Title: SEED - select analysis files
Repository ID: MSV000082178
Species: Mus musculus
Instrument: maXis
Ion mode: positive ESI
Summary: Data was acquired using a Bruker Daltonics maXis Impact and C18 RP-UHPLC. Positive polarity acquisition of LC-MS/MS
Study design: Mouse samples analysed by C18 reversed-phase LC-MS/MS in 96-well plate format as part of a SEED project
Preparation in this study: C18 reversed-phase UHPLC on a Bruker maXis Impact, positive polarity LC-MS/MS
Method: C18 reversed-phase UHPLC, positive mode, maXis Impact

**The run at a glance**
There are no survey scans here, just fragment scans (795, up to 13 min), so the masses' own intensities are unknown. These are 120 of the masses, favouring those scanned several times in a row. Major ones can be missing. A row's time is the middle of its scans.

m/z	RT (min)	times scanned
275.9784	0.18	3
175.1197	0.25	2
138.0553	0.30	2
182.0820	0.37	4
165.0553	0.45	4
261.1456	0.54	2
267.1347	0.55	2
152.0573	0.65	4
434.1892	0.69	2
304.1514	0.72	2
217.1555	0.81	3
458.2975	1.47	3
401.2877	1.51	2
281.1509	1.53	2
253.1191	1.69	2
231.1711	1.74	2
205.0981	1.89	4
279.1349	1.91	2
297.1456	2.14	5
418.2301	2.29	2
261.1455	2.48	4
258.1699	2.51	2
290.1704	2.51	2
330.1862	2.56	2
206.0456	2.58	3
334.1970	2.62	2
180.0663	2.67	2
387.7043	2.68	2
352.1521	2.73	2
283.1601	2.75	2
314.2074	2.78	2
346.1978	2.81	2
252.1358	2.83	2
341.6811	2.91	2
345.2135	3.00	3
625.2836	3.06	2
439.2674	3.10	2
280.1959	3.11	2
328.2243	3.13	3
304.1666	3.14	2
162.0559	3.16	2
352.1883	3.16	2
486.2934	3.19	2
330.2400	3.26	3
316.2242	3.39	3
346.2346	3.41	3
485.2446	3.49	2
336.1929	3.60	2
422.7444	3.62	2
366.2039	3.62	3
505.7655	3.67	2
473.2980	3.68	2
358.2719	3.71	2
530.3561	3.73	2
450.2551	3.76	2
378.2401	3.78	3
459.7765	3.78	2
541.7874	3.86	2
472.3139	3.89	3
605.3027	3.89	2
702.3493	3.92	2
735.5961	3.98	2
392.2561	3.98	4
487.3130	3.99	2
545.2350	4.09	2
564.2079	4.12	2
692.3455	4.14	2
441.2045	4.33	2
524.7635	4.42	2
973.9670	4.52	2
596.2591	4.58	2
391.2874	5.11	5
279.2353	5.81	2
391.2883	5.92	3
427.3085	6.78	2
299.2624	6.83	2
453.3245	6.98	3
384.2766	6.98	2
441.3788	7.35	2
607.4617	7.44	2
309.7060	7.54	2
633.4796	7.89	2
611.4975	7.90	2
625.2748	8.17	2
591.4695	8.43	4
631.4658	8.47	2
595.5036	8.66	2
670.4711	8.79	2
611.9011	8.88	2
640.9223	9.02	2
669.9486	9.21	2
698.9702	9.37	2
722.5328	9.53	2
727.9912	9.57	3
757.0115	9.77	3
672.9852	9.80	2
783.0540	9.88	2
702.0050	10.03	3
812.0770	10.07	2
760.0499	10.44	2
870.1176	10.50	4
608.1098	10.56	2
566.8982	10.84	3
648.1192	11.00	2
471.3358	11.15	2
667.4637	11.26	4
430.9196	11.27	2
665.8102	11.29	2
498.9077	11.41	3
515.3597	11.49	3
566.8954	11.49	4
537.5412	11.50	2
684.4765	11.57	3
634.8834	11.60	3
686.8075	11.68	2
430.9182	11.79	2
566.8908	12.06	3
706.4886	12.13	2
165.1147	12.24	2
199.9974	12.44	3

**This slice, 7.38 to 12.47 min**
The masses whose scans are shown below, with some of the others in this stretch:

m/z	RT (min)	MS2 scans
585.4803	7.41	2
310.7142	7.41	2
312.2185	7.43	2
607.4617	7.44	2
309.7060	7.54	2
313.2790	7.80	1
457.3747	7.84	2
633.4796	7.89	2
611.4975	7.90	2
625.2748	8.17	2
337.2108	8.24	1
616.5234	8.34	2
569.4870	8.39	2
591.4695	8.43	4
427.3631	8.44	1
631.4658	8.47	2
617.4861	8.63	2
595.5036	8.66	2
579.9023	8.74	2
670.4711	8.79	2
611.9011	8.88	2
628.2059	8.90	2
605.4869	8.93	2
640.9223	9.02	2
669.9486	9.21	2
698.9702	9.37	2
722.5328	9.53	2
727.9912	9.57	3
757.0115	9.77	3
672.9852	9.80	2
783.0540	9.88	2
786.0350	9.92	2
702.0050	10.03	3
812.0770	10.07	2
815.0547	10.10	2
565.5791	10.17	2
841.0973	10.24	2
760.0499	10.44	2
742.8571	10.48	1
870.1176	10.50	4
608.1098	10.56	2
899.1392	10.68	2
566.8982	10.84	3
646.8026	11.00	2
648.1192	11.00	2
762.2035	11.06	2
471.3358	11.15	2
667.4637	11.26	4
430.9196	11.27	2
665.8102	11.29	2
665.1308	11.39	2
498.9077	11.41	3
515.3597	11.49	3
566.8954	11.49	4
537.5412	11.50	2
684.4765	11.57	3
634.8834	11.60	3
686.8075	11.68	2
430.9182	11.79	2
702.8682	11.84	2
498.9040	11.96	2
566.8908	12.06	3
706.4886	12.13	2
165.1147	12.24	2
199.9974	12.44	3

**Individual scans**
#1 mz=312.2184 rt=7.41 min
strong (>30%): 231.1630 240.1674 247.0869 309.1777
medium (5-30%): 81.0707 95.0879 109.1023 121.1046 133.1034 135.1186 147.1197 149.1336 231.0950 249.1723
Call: Tentative composition C17H30NO4+. This spectrum alone may not be enough to confirm it. Some main peaks are unassigned, so the spectrum may be mixed.

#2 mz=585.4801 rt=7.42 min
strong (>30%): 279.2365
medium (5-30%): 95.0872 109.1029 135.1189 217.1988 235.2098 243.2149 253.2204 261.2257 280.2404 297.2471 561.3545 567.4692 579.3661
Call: Tentative composition C34H65O7+. This scan alone may not settle the call. Some main peaks are unassigned, so the spectrum may be mixed.

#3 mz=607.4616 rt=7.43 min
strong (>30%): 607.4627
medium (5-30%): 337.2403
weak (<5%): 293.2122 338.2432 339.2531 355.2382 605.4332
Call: Tentative composition C34H64NaO7+.
Peaks: 337.2403: C20H33O4+ | 607.4627: C34H64NaO7+ precursor

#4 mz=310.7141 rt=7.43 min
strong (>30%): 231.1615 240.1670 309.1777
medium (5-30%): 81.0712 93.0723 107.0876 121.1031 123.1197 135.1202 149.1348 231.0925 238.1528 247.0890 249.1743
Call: Small ions: 81.0712 C6H9+.

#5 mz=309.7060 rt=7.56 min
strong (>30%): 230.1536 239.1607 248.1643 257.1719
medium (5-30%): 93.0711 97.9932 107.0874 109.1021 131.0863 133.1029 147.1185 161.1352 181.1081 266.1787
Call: Small ions: 109.1021 C8H13+, 107.0874 C8H11+, 93.0711 C7H9+.

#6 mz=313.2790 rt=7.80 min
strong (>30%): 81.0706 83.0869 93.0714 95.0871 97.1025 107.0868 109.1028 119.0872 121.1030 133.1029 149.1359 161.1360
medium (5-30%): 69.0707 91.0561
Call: Small ions: 109.1028 C8H13+, 107.0868 C8H11+, 97.1025 C7H13+, 95.0871 C7H11+, 93.0714 C7H9+, 83.0869 C6H11+, 81.0706 C6H9+, 69.0707 C5H9+.

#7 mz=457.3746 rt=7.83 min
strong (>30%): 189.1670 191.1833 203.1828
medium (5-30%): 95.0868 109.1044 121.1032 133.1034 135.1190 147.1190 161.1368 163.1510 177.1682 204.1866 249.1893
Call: Tentative composition C30H49O3+. This ion alone may not settle the call. Some main peaks are unassigned, so the spectrum may be mixed.

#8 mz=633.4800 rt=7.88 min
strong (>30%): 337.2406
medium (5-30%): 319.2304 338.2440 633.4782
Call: C36H66NaO7+; most likely C36H66O7 as [M+Na]+. No structure assigned. Confidence 0.71.
Chance of each structure for C36H66O7 [M+Na]+: CCCCCC=CCC(O)C(O)CCCCCCCC(=O)OC(CCCCCCCC(=O)O)C(O)CC=CCCCCC (in silico): 0.06 | CCCCCC=CCC(O)C(O)CCCCCCCC(=O)OC(CC=CCCCCC)C(O)CCCCCCCC(=O)O (in silico): 0.03 | CCCCCCC(O)CC=CCCCCCCC(O)C(=O)OC(CCCCCCC=CCC(O)CCCCCC)C(=O)O (in silico): 0.03 | none of these: 0.88
Peaks: 319.2304: C20H31O3+ | 337.2406: C20H33O4+ | 633.4782: C36H66NaO7+ precursor

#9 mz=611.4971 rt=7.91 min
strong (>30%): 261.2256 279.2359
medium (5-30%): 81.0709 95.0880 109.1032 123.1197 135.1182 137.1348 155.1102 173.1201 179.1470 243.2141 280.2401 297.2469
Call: Comes out with scan 8, and the two masses fit one molecule, C36H66O7, as [M+Na]+ there and [M+H]+ here. The ion is then C36H67O7+.

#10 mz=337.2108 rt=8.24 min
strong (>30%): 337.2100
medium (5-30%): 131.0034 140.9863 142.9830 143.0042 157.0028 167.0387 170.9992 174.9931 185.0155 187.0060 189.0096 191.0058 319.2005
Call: Mass differences fit H2O to 319.2005.

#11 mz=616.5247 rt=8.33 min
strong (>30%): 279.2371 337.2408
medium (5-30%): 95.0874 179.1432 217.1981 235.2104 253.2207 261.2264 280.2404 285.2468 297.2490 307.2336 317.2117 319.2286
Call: Tentative composition C35H70NO7+. Confidence 0.61.
Peaks: 95.0874: C7H11+ | 179.1432: C12H19O+ | 217.1981: C16H25+ | 317.2117: C20H29O3+ | 319.2286: C20H31O3+ | 337.2408: C20H33O4+

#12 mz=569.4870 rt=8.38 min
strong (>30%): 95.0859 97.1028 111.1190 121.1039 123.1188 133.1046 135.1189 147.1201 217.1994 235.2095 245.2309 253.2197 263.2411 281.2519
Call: Small ions: 135.1189 C10H15+, 123.1188 C9H15+, 97.1028 C7H13+, 95.0859 C7H11+.

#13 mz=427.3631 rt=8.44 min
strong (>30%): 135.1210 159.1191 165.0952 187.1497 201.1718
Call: Tentative composition C29H47O2+. This scan alone may not settle the call.

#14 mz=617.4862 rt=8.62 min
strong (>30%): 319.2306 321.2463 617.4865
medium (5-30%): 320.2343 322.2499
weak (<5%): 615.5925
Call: Formula candidates: C38H65O6+, score 0.09.

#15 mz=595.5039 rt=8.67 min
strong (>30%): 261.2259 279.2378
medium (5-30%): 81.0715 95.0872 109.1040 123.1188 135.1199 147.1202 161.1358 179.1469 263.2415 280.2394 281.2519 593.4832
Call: Small ions: 123.1188 C9H15+, 95.0872 C7H11+, 81.0715 C6H9+.

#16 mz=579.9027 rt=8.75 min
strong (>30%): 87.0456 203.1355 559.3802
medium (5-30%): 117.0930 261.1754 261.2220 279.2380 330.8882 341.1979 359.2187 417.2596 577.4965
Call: Small ions: 117.0930 C6H13O2+, 87.0456 C4H7O2+.

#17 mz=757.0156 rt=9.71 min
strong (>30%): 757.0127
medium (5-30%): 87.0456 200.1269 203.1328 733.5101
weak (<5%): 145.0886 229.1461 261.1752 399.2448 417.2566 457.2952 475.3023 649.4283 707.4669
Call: Small ions: 87.0456 C4H7O2+.

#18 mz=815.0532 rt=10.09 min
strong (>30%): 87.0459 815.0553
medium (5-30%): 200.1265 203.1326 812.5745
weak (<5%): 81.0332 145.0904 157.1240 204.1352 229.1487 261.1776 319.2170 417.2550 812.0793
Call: Small ions: 157.1240 C9H17O2+, 87.0459 C4H7O2+.

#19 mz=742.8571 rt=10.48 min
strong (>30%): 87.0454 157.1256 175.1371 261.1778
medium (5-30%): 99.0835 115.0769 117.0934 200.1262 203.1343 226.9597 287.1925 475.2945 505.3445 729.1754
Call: Small ions: 115.0769 C6H11O2+, 87.0454 C4H7O2+.

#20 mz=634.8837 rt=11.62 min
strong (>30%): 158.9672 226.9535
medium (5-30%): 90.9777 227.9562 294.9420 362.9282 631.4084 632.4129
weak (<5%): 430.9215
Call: Reads as inorganic or metal-containing ion. Confidence 0.80.

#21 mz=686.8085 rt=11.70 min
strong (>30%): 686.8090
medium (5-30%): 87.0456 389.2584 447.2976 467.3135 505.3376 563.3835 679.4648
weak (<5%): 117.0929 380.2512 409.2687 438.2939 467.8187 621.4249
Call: Small ions: 117.0929 C6H13O2+, 87.0456 C4H7O2+.

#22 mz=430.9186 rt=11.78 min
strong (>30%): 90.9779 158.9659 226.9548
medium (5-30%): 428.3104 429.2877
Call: Probably not a sample metabolite as such: salt cluster ion, C6H6O12Na7+. Confidence 0.84.

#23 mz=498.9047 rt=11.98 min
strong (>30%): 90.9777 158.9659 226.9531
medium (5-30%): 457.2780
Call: Reads as salt cluster ion. Confidence 0.96.

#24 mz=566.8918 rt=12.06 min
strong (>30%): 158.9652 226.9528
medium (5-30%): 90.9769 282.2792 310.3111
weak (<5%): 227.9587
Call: Reads as salt cluster ion. Confidence 0.80.

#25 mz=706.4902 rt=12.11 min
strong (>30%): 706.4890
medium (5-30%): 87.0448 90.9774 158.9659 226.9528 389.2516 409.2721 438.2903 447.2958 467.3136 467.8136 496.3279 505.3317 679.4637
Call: Small ions: 87.0448 C4H7O2+.

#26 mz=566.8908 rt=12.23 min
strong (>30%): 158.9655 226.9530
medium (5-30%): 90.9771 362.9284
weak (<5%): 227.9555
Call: Reads as salt cluster ion. Confidence 0.80.

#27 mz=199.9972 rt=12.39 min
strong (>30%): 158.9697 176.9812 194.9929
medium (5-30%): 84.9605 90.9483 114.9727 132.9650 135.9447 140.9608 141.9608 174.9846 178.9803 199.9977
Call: Reads as inorganic or metal-containing ion. Confidence 0.80.

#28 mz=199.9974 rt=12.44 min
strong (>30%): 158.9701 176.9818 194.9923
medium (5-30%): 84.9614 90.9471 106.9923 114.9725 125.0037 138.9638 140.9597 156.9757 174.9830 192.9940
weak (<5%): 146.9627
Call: Reads as inorganic or metal-containing ion. Confidence 0.80.

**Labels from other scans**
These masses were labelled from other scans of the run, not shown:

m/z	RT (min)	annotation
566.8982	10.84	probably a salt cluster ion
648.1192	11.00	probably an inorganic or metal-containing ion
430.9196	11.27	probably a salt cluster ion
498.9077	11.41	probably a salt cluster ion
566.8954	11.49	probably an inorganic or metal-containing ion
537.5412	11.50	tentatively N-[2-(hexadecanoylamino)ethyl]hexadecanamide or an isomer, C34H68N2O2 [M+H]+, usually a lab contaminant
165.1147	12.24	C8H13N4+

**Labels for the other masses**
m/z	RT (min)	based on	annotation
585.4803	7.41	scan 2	tentatively C34H65O7+ (the spectrum may be mixed)
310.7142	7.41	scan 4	unknown
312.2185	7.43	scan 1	tentatively C17H30NO4+ (the spectrum may be mixed)
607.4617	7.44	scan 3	tentatively C34H64NaO7+
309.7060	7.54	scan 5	unknown
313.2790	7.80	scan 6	unknown
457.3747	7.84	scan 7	tentatively C30H49O3+ (the spectrum may be mixed)
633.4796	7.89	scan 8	probably C36H66O7 [M+Na]+
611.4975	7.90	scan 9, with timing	probably [M+H]+ of the molecule that gives 633.4796 (C36H66O7)
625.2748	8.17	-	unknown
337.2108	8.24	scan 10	unknown
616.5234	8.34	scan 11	tentatively C35H70NO7+
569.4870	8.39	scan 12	unknown
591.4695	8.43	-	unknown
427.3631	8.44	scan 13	tentatively C29H47O2+
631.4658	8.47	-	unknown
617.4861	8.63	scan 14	unknown
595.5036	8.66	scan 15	unknown
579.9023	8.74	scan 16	unknown
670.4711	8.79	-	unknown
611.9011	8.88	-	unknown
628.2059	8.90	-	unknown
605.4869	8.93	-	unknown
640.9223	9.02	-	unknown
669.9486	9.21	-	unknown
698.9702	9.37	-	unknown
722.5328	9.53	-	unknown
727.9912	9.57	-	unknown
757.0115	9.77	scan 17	unknown
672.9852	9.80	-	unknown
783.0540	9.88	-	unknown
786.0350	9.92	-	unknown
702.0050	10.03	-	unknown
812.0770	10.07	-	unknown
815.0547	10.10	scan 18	unknown
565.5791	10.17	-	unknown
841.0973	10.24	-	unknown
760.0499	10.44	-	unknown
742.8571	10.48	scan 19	unknown
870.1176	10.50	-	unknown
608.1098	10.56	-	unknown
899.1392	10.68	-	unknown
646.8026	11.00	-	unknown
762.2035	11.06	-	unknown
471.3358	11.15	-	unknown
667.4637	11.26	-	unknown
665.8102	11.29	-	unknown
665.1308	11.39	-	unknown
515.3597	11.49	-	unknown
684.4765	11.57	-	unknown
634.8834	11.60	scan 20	probably an inorganic or metal-containing ion
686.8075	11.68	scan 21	unknown
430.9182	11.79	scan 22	probably a salt cluster ion
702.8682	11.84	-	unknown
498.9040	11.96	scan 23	probably a salt cluster ion
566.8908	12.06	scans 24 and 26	probably a salt cluster ion
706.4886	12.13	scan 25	unknown
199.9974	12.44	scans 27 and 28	probably an inorganic or metal-containing ion

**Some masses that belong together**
- At 7.89 min, 2 masses probably come from one molecule, C36H66O7: 633.4796 [M+Na]+ and 611.4975 [M+H]+.